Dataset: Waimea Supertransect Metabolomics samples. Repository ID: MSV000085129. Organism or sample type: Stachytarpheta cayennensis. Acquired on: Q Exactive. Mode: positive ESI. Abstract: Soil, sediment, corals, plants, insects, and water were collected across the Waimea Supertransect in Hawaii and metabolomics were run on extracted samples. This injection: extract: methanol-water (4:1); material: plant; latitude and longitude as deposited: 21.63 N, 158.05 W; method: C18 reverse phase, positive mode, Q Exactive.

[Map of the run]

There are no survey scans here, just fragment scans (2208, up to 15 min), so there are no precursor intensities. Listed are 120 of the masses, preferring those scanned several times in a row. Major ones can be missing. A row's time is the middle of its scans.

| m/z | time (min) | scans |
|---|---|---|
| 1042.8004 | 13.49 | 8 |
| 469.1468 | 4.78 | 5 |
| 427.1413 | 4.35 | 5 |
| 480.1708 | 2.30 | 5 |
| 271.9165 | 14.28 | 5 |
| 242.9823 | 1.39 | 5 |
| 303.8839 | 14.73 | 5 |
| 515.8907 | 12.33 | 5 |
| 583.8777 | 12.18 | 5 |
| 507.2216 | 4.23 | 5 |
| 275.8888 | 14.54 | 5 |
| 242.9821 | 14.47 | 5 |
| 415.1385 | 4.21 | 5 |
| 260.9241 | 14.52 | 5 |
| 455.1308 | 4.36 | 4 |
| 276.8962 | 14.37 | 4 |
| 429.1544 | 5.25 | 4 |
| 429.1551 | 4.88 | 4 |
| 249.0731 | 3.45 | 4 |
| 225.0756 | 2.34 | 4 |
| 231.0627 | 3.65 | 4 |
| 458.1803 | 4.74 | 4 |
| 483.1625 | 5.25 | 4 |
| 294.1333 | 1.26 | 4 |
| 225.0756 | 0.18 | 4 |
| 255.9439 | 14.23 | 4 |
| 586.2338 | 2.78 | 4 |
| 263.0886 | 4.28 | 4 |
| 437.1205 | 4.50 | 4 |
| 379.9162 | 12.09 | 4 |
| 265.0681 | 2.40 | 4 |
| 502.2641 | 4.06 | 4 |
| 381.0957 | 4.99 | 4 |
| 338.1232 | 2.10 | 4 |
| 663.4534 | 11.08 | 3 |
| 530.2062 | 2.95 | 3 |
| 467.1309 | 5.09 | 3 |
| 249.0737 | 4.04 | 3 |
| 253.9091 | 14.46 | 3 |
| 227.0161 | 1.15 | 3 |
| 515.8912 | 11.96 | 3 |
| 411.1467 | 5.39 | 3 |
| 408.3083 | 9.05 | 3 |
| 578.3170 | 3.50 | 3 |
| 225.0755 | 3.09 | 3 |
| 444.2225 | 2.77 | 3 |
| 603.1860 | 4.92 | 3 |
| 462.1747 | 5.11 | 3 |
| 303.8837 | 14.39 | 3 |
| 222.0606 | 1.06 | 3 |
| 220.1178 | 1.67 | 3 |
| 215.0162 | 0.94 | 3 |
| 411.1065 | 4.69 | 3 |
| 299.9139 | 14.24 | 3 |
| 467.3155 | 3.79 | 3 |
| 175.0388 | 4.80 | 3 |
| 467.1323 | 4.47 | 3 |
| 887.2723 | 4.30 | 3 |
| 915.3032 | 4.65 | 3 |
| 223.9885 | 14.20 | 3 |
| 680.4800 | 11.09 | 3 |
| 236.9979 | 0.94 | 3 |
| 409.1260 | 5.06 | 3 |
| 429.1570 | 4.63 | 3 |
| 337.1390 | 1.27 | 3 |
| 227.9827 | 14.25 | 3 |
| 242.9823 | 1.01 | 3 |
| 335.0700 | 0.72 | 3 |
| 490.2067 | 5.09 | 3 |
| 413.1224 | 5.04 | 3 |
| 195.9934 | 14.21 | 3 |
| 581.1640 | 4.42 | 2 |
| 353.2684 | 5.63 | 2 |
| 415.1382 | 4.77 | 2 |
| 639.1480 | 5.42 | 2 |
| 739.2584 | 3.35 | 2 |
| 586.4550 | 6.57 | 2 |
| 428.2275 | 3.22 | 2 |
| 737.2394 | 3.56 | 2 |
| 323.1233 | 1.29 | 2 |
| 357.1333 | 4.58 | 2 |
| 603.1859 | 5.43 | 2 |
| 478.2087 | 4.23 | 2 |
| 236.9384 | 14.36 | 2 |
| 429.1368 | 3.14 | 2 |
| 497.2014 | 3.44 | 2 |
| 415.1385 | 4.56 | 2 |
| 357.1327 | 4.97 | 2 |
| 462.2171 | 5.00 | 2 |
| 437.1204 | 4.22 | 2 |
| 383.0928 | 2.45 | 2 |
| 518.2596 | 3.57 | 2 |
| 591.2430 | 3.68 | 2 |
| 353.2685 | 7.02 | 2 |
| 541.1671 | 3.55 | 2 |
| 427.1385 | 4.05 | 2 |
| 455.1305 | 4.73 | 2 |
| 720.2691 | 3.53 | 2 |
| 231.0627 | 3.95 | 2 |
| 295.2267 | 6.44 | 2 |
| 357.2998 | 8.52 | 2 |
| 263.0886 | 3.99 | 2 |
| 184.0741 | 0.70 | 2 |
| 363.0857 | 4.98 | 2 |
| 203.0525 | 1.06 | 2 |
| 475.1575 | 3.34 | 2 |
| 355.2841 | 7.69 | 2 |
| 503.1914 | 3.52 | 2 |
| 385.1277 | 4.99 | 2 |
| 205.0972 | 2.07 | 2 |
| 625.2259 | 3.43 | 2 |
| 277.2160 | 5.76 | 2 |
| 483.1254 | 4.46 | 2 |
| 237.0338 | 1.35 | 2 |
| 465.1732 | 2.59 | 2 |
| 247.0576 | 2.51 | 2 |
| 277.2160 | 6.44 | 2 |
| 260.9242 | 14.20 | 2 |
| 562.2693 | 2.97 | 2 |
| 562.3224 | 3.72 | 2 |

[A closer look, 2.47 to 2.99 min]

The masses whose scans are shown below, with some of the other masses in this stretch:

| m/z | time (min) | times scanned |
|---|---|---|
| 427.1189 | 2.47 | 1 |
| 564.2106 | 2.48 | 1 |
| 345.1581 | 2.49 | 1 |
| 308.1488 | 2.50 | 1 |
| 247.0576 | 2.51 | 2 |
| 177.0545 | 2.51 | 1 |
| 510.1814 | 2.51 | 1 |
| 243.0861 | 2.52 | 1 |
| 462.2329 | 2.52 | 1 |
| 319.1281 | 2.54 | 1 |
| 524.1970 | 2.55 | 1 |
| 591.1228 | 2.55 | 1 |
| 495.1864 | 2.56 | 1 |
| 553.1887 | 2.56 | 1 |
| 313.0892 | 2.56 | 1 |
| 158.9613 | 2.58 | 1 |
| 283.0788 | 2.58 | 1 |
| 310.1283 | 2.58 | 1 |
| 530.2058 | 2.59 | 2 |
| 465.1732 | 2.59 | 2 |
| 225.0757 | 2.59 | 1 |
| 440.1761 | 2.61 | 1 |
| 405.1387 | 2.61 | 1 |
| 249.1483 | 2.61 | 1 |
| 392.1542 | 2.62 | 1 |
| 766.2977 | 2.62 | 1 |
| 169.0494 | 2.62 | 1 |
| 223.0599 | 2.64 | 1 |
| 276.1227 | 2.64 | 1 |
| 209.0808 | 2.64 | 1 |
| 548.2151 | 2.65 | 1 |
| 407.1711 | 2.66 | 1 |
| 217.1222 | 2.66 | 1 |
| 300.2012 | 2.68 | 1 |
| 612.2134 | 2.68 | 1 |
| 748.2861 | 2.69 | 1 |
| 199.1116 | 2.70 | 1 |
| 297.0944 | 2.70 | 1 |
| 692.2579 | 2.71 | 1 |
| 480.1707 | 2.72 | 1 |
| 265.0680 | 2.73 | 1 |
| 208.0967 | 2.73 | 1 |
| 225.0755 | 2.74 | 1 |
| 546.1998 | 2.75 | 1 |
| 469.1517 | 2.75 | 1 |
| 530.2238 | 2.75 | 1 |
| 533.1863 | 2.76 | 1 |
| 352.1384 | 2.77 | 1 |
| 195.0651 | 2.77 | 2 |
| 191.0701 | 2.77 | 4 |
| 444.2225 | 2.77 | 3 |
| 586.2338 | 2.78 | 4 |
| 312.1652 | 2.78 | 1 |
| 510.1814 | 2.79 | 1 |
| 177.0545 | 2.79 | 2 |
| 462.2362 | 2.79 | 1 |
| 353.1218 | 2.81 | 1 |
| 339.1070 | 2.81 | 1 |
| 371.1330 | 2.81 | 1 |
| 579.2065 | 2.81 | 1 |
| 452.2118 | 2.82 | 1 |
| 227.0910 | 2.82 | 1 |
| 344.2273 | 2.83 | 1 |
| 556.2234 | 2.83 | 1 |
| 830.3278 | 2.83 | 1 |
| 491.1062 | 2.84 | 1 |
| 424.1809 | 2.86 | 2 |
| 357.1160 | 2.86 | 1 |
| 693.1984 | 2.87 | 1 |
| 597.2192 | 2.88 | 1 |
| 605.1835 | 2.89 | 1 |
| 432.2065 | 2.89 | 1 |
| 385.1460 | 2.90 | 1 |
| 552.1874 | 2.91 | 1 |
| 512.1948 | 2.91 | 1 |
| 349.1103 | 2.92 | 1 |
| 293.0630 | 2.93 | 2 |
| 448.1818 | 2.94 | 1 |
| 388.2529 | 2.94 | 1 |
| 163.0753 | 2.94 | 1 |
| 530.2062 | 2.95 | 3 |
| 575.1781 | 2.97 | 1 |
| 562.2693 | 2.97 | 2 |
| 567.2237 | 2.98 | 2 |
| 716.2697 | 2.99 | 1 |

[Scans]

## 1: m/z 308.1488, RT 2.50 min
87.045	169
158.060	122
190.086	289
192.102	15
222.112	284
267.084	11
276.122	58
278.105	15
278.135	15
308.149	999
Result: Ion formula C16H22NO5+; adduct and structure open.
Peak formulas, by exact mass:
308.149 C16H22NO5+ (precursor)
276.122 C15H18NO4+ loss of CH4O
222.112 C12H16NO3+ loss of C4H6O2
192.102 C11H14NO2+
190.086 C11H12NO2+
158.060 C10H8NO+
87.045 C4H7O2+

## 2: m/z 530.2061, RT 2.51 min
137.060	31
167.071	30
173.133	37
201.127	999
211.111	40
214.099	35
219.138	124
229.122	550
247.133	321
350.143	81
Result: Formula: undetermined. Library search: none.

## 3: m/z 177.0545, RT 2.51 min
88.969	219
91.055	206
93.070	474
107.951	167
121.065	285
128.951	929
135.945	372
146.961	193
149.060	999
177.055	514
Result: Best ion formula, uncertain: C10H9O3+.
Peak formulas, by exact mass:
177.055 C10H9O3+ (precursor)
149.060 C9H9O2+ loss of CO
121.065 C8H9O+ loss of C2O2
93.070 C7H9+ loss of C3O3
91.055 C7H7+ loss of C3H2O3

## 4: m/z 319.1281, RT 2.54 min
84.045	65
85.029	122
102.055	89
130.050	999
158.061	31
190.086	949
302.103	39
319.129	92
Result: Likely formula C16H18N2O5 ([M+H]+, ion C16H19N2O5+). Likely class: Carboxylic acids and derivatives.
Peak formulas, by exact mass:
319.129 C16H19N2O5+ (precursor)
190.086 C11H12NO2+
130.050 C5H8NO3+
102.055 C4H8NO2+
85.029 C4H5O2+
84.045 C4H6NO+

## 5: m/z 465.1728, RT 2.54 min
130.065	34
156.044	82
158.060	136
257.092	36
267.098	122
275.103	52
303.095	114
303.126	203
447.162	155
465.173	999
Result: Ion formula C21H30NaO10+; adduct and structure open. A better scan would help confirm this.

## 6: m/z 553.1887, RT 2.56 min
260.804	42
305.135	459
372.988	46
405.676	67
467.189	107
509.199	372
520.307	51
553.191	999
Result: Neutral losses: CO2 to 509.199, C3H2O3 to 467.189. Candidate ion formulas, none certain: C21H33N2O15+, score 0.09. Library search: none.

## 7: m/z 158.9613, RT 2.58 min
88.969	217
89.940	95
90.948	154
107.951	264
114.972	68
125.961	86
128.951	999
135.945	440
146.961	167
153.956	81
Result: Likely salt cluster ion.

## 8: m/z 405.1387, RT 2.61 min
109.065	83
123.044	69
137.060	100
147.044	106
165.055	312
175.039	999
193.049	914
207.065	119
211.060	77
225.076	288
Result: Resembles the [M+H]+ spectrum of 6beta-hydroxyloganin (COC(=O)C1=COC(OC2OC(CO)C(O)C(O)C2O)C2C(C)C(O)C(O)C12, m/z 407.1548); the precursor differs by -H2. (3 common, 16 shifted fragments) Formula C17H24O11, [M+H]+. The link is tentative.
Peak formulas, by exact mass:
225.076 C11H13O5+
211.060 C10H11O5+
207.065 C11H11O4+
193.049 C10H9O4+
175.039 C10H7O3+
165.055 C9H9O3+
147.044 C9H7O2+
137.060 C8H9O2+
123.044 C7H7O2+
109.065 C7H9O+

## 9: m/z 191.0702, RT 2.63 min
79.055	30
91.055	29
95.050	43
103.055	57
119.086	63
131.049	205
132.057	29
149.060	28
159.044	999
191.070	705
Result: Level 3: related to the [M+H-H2O]+ ion of Sinapyl alcohol, COc1cc(C=CCO)cc(OC)c1O, with -H2 (-2.0157 Da). (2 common, 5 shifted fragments) Ion formula C11H11O3+. The scaffold is a hypothesis.
Peak formulas, by exact mass:
191.070 C11H11O3+ (precursor)
159.044 C10H7O2+ loss of CH4O
149.060 C9H9O2+ loss of C2H2O
131.049 C9H7O+ loss of C2H4O2
119.086 C9H11+ loss of C2O3
103.055 C8H7+ loss of C3H4O3
95.050 C6H7O+ loss of C5H4O2
91.055 C7H7+
79.055 C6H7+

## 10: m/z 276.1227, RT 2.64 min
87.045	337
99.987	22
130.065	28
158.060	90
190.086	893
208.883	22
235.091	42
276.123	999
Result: Ion formula C15H18NO4+; adduct and structure open.
Peak formulas, by exact mass:
276.123 C15H18NO4+ (precursor)
190.086 C11H12NO2+ loss of C4H6O2
158.060 C10H8NO+
87.045 C4H7O2+

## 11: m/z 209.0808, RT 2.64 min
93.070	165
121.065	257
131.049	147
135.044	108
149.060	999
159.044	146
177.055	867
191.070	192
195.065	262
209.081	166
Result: Ion formula C11H13O4+; adduct and structure open.
Peak formulas, by exact mass:
209.081 C11H13O4+ (precursor)
195.065 C10H11O4+ loss of CH2
191.070 C11H11O3+ loss of H2O
177.055 C10H9O3+ loss of CH4O
159.044 C10H7O2+
149.060 C9H9O2+ loss of C2H4O2
135.044 C8H7O2+ loss of C3H6O2
131.049 C9H7O+ loss of C2H6O3
121.065 C8H9O+ loss of C3H4O3
93.070 C7H9+

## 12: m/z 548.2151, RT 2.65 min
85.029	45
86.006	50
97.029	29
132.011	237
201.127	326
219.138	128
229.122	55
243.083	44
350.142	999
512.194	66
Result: Candidate ion formulas, none certain: C24H38NO11S+, score 0.13. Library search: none.

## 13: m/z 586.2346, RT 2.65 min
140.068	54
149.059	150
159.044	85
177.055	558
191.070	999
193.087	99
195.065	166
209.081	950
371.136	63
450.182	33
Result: Likely formula C23H36O16 ([M+NH4]+, ion C23H40NO16+). Likely class: Prenol lipids.
Peak formulas, by exact mass:
209.081 C11H13O4+
195.065 C10H11O4+
193.087 C11H13O3+
191.070 C11H11O3+
177.055 C10H9O3+
159.044 C10H7O2+
149.059 C9H9O2+
Possible structures for C23H36O16 [M+NH4]+ (probability):
COC(=O)C1=COC(OC2OC(COC3OC(CO)C(O)C(O)C3O)C(O)C(O)C2O)C2C(C)(O)CCC12O: 0.12
COC(=O)C1=COC(OC2OC(COC3OC(CO)C(O)C(O)C3O)C(O)C(O)C2O)C2C(C)C(O)CC12O: 0.06
something else: 0.82

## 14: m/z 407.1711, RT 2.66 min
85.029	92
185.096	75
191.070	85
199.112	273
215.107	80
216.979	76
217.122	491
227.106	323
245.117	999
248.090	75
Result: Ion formula C21H27O8+; adduct and structure open.
Peak formulas, by exact mass:
245.117 C15H17O3+
227.106 C15H15O2+
217.122 C14H17O2+
215.107 C14H15O2+
199.112 C14H15O+
191.070 C11H11O3+
185.096 C13H13O+
85.029 C4H5O2+

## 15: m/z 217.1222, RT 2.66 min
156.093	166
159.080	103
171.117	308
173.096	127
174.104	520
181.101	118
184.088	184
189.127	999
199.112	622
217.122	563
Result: Ion formula C14H17O2+; adduct and structure open.
Peak formulas, by exact mass:
217.122 C14H17O2+ (precursor)
199.112 C14H15O+ loss of H2O
189.127 C13H17O+ loss of CO
184.088 C13H12O+•
181.101 C14H13+ loss of 2 H2O
174.104 C12H14O+•
173.096 C12H13O+ loss of C2H4O
171.117 C13H15+ loss of CH2O2
159.080 C11H11O+ loss of C3H6O
156.093 C12H12+•

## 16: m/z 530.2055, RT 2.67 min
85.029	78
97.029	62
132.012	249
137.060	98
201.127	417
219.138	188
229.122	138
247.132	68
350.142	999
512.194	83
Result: Best ion formula, uncertain: C24H36NO10S+.
Peak formulas, by exact mass:
512.194 C24H34NO9S+ loss of H2O
350.142 C18H24NO4S+
247.132 C15H19O3+
229.122 C15H17O2+
219.138 C14H19O2+
201.127 C14H17O+
137.060 C8H9O2+
132.012 C4H6NO2S+
97.029 C5H5O2+
85.029 C4H5O2+

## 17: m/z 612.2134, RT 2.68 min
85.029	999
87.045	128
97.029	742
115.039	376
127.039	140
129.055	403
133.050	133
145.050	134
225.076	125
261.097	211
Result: Ion formula C24H38NO17+; adduct and structure open. Likely class: Organooxygen compounds.
Peak formulas, by exact mass:
261.097 C11H17O7+
225.076 C11H13O5+
145.050 C6H9O4+
133.050 C5H9O4+
129.055 C6H9O3+
127.039 C6H7O3+
115.039 C5H7O3+
97.029 C5H5O2+
87.045 C4H7O2+
85.029 C4H5O2+

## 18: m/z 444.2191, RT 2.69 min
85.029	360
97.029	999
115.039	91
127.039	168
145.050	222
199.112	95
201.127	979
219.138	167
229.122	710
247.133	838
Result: By mass alone: 145.050 C6H9O4+, 127.039 C6H7O3+, 115.039 C5H7O3+, 97.029 C5H5O2+, 85.029 C4H5O2+. Candidate ion formulas, none certain: C16H34N3O11+, score 0.10. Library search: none.

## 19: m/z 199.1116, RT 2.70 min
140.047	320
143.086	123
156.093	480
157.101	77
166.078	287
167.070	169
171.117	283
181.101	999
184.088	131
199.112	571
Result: Ion formula C14H15O+; adduct and structure open.
Peak formulas, by exact mass:
199.112 C14H15O+ (precursor)
184.088 C13H12O+•
181.101 C14H13+ loss of H2O
171.117 C13H15+ loss of CO
166.078 C13H10+•
157.101 C12H13+ loss of C2H2O
156.093 C12H12+•
143.086 C11H11+ loss of C3H4O

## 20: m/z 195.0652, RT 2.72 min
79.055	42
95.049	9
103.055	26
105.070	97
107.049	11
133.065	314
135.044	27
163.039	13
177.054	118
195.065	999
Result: Ion formula C10H11O4+; adduct and structure open.
Peak formulas, by exact mass:
195.065 C10H11O4+ (precursor)
177.054 C10H9O3+ loss of H2O
163.039 C9H7O3+ loss of CH4O
135.044 C8H7O2+ loss of C2H4O2
133.065 C9H9O+ loss of CH2O3
105.070 C8H9+ loss of C2H2O4
103.055 C8H7+ loss of C2H4O4
79.055 C6H7+

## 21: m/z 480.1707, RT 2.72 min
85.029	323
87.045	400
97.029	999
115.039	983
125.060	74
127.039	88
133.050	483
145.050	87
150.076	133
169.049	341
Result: Likely formula C19H26O13 ([M+NH4]+, ion C19H30NO13+). Likely class: Tannins.
Peak formulas, by exact mass:
169.049 C8H9O4+
150.076 C5H12NO4+
145.050 C6H9O4+
133.050 C5H9O4+
127.039 C6H7O3+
125.060 C7H9O2+
115.039 C5H7O3+
97.029 C5H5O2+
87.045 C4H7O2+
85.029 C4H5O2+
Possible structures for C19H26O13 [M+NH4]+ (probability):
COc1cc(C(=O)OC2OC(CO)C(O)C(O)C2OC2OCC(O)(CO)C2O)ccc1O: 0.05
COc1cc(C(=O)O)ccc1OC1OC(COC2OCC(O)(CO)C2O)C(O)C(O)C1O (in silico): 0.04
COc1cc(C(=O)O)ccc1OC1OC(CO)C(O)C(O)C1OC1OCC(O)(CO)C1O (in silico): 0.03
something else: 0.88

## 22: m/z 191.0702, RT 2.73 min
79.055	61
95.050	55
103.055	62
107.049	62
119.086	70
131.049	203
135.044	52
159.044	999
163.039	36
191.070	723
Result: Ion formula C11H11O3+; adduct and structure open.
Peak formulas, by exact mass:
191.070 C11H11O3+ (precursor)
159.044 C10H7O2+ loss of CH4O
135.044 C8H7O2+ loss of C3H4O
131.049 C9H7O+ loss of C2H4O2
119.086 C9H11+ loss of C2O3
107.049 C7H7O+ loss of C4H4O2
103.055 C8H7+ loss of C3H4O3
95.050 C6H7O+ loss of C5H4O2
79.055 C6H7+

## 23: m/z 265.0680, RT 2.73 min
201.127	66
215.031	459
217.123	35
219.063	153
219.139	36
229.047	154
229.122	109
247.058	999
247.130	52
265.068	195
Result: Best ion formula, uncertain: C11H14NaO6+.
Peak formulas, by exact mass:
265.068 C11H14NaO6+ (precursor)
247.058 C11H12NaO5+ loss of H2O
219.063 C10H12NaO4+ loss of CH2O2
Possible structures for C11H14O6 [M+Na]+ (probability):
COC(=O)C1=COC(O)C2C(CO)=CCC12O (in silico): 0.11
COC(=O)C1=COC(O)=C2C(C)(O)CCC12O: 0.06
COC(=O)C1=COC(O)C2C(C)=CC(O)C12O: 0.06
COC(=O)C1=COC(O)C2C1C=CC2(O)CO: 0.05
something else: 0.72

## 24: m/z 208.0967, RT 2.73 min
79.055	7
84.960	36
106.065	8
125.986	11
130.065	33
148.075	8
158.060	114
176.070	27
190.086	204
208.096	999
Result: Ion formula C11H14NO3+; adduct and structure open.
Peak formulas, by exact mass:
208.096 C11H14NO3+ (precursor)
190.086 C11H12NO2+ loss of H2O
176.070 C10H10NO2+ loss of CH4O
158.060 C10H8NO+
130.065 C9H8N+ loss of C2H6O3

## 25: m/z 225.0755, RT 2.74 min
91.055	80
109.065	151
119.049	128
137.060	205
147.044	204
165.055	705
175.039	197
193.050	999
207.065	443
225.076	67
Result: Ion formula C11H13O5+; adduct and structure open.
Peak formulas, by exact mass:
225.076 C11H13O5+ (precursor)
207.065 C11H11O4+ loss of H2O
193.050 C10H9O4+ loss of CH4O
175.039 C10H7O3+
165.055 C9H9O3+ loss of C2H4O2
147.044 C9H7O2+ loss of C2H6O3
137.060 C8H9O2+ loss of C3H4O3
119.049 C8H7O+
109.065 C7H9O+
91.055 C7H7+

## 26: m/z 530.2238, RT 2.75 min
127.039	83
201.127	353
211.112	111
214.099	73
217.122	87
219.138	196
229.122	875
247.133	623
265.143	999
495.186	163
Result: Likely formula C24H32O12 ([M+NH4]+, ion C24H36NO12+).
Peak formulas, by exact mass:
495.186 C24H31O11+ loss of H2O + NH3
265.143 C15H21O4+
247.133 C15H19O3+
229.122 C15H17O2+
219.138 C14H19O2+
211.112 C15H15O+
201.127 C14H17O+
127.039 C6H7O3+

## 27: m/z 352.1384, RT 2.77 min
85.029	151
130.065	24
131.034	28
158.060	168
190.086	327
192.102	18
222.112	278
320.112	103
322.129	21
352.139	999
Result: Best ion formula, uncertain: C17H22NO7+.
Peak formulas, by exact mass:
352.139 C17H22NO7+ (precursor)
322.129 C16H20NO6+ loss of CH2O
320.112 C16H18NO6+ loss of CH4O
222.112 C12H16NO3+
192.102 C11H14NO2+
190.086 C11H12NO2+
158.060 C10H8NO+
131.034 C5H7O4+
130.065 C9H8N+
85.029 C4H5O2+

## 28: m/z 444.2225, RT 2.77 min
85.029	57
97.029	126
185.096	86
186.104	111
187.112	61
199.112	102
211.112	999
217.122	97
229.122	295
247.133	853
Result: Likely formula C21H30O9 ([M+NH4]+, ion C21H34NO9+).
Peak formulas, by exact mass:
247.133 C15H19O3+
229.122 C15H17O2+
217.122 C14H17O2+
211.112 C15H15O+
199.112 C14H15O+
187.112 C13H15O+
186.104 C13H14O+•
185.096 C13H13O+
97.029 C5H5O2+
85.029 C4H5O2+

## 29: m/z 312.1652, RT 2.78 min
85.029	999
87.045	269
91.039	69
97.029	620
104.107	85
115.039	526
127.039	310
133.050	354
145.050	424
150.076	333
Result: Ion formula C12H26NO8+; adduct and structure open.
Peak formulas, by exact mass:
150.076 C5H12NO4+
145.050 C6H9O4+
133.050 C5H9O4+
127.039 C6H7O3+
115.039 C5H7O3+
97.029 C5H5O2+
91.039 C3H7O3+
87.045 C4H7O2+
85.029 C4H5O2+

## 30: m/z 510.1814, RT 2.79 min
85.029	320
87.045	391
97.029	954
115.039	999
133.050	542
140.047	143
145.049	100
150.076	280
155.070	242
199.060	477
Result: Ion formula C20H32NO14+; adduct and structure open. Likely class: Tannins.
Peak formulas, by exact mass:
199.060 C9H11O5+
155.070 C8H11O3+
150.076 C5H12NO4+
145.049 C6H9O4+
140.047 C7H8O3+•
133.050 C5H9O4+
115.039 C5H7O3+
97.029 C5H5O2+
87.045 C4H7O2+
85.029 C4H5O2+

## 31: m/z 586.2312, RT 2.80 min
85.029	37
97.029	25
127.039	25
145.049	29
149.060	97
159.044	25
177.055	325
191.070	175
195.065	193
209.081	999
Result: Likely formula C23H36O16 ([M+NH4]+, ion C23H40NO16+). Likely class: Prenol lipids.
Peak formulas, by exact mass:
209.081 C11H13O4+
195.065 C10H11O4+
191.070 C11H11O3+
177.055 C10H9O3+
149.060 C9H9O2+
Possible structures for C23H36O16 [M+NH4]+ (probability):
COC(=O)C1=COC(OC2OC(COC3OC(CO)C(O)C(O)C3O)C(O)C(O)C2O)C2C(C)(O)CCC12O: 0.12
COC(=O)C1=COC(OC2OC(COC3OC(CO)C(O)C(O)C3O)C(O)C(O)C2O)C2C(C)C(O)CC12O: 0.06
something else: 0.82

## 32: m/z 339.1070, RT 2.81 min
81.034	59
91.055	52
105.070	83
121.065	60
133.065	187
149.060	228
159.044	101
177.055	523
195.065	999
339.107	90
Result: Ion formula C16H19O8+; adduct and structure open.
Peak formulas, by exact mass:
339.107 C16H19O8+ (precursor)
195.065 C10H11O4+
177.055 C10H9O3+
159.044 C10H7O2+
149.060 C9H9O2+
133.065 C9H9O+
121.065 C8H9O+
105.070 C8H9+
91.055 C7H7+
81.034 C5H5O+

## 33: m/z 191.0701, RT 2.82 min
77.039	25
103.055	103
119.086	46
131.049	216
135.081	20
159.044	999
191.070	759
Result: Ion formula C11H11O3+; adduct and structure open.
Peak formulas, by exact mass:
191.070 C11H11O3+ (precursor)
159.044 C10H7O2+ loss of CH4O
131.049 C9H7O+ loss of C2H4O2
119.086 C9H11+ loss of C2O3
103.055 C8H7+ loss of C3H4O3

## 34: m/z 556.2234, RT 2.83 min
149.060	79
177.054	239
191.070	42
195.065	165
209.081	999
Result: Likely formula C22H34O15 ([M+NH4]+, ion C22H38NO15+). Likely class: Prenol lipids.
Peak formulas, by exact mass:
209.081 C11H13O4+
195.065 C10H11O4+
191.070 C11H11O3+
177.054 C10H9O3+
149.060 C9H9O2+

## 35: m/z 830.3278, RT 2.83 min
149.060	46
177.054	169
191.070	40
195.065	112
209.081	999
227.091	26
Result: Likely formula C17H26O11 ([2M+NH4]+, ion C34H56NO22+). Likely class: Prenol lipids. Another ion of the same compound would help confirm this.
Peak formulas, by exact mass:
209.081 C11H13O4+
195.065 C10H11O4+
191.070 C11H11O3+
177.054 C10H9O3+
149.060 C9H9O2+

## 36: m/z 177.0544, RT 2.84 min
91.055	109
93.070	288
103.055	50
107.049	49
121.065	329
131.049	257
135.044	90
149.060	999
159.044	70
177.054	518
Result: Ion formula C10H9O3+; adduct and structure open. Likely class: Benzofurans.
Peak formulas, by exact mass:
177.054 C10H9O3+ (precursor)
159.044 C10H7O2+ loss of H2O
149.060 C9H9O2+ loss of CO
135.044 C8H7O2+ loss of C2H2O
131.049 C9H7O+ loss of CH2O2
121.065 C8H9O+ loss of C2O2
107.049 C7H7O+ loss of C3H2O2
103.055 C8H7+ loss of C2H2O3
93.070 C7H9+ loss of C3O3
91.055 C7H7+ loss of C3H2O3

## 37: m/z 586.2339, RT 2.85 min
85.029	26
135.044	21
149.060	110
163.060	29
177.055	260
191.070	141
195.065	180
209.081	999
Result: Likely formula C23H36O16 ([M+NH4]+, ion C23H40NO16+). Likely class: Prenol lipids.
Peak formulas, by exact mass:
209.081 C11H13O4+
195.065 C10H11O4+
191.070 C11H11O3+
177.055 C10H9O3+
149.060 C9H9O2+
Possible structures for C23H36O16 [M+NH4]+ (probability):
COC(=O)C1=COC(OC2OC(COC3OC(CO)C(O)C(O)C3O)C(O)C(O)C2O)C2C(C)(O)CCC12O: 0.12
COC(=O)C1=COC(OC2OC(COC3OC(CO)C(O)C(O)C3O)C(O)C(O)C2O)C2C(C)C(O)CC12O: 0.06
something else: 0.82

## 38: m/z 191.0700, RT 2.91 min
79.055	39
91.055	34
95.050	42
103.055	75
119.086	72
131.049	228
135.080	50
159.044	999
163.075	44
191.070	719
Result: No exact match. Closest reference: Sinapyl alcohol, COc1cc(C=CCO)cc(OC)c1O ([M+H-H2O]+ 193.0859), shifted by -2.0157 (-H2). (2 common, 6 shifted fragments) That gives C11H11O3+. The scaffold is a hypothesis.
Peak formulas, by exact mass:
191.070 C11H11O3+ (precursor)
163.075 C10H11O2+ loss of CO
159.044 C10H7O2+ loss of CH4O
135.080 C9H11O+ loss of C2O2
131.049 C9H7O+ loss of C2H4O2
119.086 C9H11+ loss of C2O3
103.055 C8H7+ loss of C3H4O3
95.050 C6H7O+ loss of C5H4O2
91.055 C7H7+
79.055 C6H7+

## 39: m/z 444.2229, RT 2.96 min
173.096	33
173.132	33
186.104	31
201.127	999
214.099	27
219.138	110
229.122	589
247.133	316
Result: Likely formula C21H30O9 ([M+NH4]+, ion C21H34NO9+).
Peak formulas, by exact mass:
247.133 C15H19O3+
229.122 C15H17O2+
219.138 C14H19O2+
201.127 C14H17O+

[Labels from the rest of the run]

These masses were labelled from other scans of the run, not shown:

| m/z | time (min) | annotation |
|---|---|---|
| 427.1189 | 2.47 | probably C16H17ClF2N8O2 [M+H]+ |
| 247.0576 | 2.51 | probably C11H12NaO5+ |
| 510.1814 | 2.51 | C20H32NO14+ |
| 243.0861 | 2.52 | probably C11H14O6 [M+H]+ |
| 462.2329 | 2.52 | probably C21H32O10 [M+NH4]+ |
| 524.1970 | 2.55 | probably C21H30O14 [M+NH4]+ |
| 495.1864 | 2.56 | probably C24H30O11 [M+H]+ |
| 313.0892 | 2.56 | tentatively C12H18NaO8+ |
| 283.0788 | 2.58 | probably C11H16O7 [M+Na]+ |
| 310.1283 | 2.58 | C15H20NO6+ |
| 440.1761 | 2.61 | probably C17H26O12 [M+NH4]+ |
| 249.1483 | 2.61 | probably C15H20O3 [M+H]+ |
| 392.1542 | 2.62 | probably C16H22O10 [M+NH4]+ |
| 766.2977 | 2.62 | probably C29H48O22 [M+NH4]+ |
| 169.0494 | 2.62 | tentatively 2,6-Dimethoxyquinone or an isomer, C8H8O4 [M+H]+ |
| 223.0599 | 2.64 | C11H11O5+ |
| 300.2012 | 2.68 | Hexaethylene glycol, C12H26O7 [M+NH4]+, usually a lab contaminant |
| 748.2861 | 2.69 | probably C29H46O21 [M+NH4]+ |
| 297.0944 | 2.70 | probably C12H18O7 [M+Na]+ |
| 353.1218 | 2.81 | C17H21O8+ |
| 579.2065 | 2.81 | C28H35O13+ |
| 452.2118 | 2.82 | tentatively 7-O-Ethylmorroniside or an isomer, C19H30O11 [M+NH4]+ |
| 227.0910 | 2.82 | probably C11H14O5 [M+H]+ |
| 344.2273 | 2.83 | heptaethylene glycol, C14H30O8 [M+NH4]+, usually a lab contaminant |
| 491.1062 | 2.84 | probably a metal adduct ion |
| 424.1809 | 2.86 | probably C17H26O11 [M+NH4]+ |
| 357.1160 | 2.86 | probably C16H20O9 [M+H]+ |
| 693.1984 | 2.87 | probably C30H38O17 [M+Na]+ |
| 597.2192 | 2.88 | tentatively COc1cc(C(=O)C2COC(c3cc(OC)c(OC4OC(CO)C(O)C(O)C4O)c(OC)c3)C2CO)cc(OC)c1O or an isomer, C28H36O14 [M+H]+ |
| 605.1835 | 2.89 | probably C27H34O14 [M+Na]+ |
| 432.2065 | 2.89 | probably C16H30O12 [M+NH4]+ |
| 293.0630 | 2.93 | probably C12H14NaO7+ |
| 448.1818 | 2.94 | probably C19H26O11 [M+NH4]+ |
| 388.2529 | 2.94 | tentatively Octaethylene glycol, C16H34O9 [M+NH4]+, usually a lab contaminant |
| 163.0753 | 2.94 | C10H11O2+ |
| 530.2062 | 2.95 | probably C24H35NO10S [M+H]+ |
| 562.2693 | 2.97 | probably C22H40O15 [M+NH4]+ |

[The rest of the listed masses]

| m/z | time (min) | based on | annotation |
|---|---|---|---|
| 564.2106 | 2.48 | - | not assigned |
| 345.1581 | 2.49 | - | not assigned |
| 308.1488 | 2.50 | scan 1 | C16H22NO5+ |
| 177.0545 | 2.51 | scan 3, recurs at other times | tentatively C10H9O3+ (perhaps background, or a peak's tail) |
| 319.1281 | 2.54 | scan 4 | probably C16H18N2O5 [M+H]+ |
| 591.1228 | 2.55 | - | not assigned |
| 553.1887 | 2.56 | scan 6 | not assigned |
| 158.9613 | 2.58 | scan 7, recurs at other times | probably a salt cluster ion (perhaps background, or a peak's tail) |
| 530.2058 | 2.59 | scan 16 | tentatively C24H36NO10S+ |
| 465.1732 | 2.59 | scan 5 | probably C21H30NaO10+ |
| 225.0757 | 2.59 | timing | probably [M+H-H2O]+ of the molecule that gives 243.0861 (C11H14O6) |
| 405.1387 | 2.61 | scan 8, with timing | probably [M+H-H2O]+ of the molecule that gives 440.1761 (C17H26O12) |
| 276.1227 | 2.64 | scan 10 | C15H18NO4+ |
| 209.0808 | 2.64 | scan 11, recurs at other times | C11H13O4+ (perhaps background, or a peak's tail) |
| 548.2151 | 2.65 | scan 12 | not assigned |
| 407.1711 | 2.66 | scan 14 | C21H27O8+ |
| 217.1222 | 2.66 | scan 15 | C14H17O2+ |
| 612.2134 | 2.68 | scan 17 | C24H38NO17+ |
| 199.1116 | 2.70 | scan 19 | C14H15O+ |
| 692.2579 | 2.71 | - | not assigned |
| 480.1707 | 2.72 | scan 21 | probably C19H26O13 [M+NH4]+ |
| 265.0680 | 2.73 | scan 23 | tentatively C11H14NaO6+ |
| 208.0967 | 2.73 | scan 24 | C11H14NO3+ |
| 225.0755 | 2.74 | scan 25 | C11H13O5+ |
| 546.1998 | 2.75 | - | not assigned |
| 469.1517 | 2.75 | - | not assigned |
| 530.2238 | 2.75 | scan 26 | probably C24H32O12 [M+NH4]+ |
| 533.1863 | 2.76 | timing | probably [M+H-2H2O]+ of the molecule that gives 586.2338 (C23H36O16) |
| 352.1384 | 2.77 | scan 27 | tentatively C17H22NO7+ |
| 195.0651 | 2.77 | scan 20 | C10H11O4+ |
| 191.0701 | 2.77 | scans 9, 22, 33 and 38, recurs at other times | C11H11O3+ (perhaps background, or a peak's tail) |
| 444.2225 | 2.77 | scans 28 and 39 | probably C21H30O9 [M+NH4]+ |
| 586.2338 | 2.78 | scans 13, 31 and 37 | probably C23H36O16 [M+NH4]+ |
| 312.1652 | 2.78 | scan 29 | C12H26NO8+ |
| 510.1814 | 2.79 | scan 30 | C20H32NO14+ |
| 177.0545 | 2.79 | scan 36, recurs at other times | C10H9O3+ (perhaps background, or a peak's tail) |
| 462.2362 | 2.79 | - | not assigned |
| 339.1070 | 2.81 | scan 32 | C16H19O8+ |
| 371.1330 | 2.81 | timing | probably [M+H-2H2O]+ of the molecule that gives 424.1809 (C17H26O11) |
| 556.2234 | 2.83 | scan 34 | probably C22H34O15 [M+NH4]+ |
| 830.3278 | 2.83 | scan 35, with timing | probably [2M+NH4]+ of the molecule that gives 424.1809 (C17H26O11) |
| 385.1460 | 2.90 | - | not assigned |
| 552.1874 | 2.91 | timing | probably [M+Na]+ of the molecule that gives 530.2062 (C24H35NO10S) |
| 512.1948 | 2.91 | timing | probably [M+H-H2O]+ of the molecule that gives 530.2062 (C24H35NO10S) |
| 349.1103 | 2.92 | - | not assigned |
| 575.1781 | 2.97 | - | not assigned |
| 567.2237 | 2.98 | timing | probably [M+Na]+ of the molecule that gives 562.2693 (C22H40O15) |
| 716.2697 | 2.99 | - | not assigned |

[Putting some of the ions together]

- At 2.52 min, 2 masses probably come from one molecule, C11H14O6: 243.0861 [M+H]+ and 225.0757 [M+H-H2O]+.
- At 2.61 min, 2 masses probably come from one molecule, C17H26O12: 440.1761 [M+NH4]+ and 405.1387 [M+H-H2O]+.
- At 2.78 min, 2 masses probably come from one molecule, C23H36O16: 586.2338 [M+NH4]+ and 533.1863 [M+H-2H2O]+.
- At 2.86 min, 3 masses probably come from one molecule, C17H26O11: 424.1809 [M+NH4]+, 371.1330 [M+H-2H2O]+ and 830.3278 [2M+NH4]+.
- At 2.95 min, 3 masses probably come from one molecule, C24H35NO10S: 530.2062 [M+H]+, 552.1874 [M+Na]+ and 512.1948 [M+H-H2O]+.
- At 2.97 min, 2 masses probably come from one molecule, C22H40O15: 562.2693 [M+NH4]+ and 567.2237 [M+Na]+.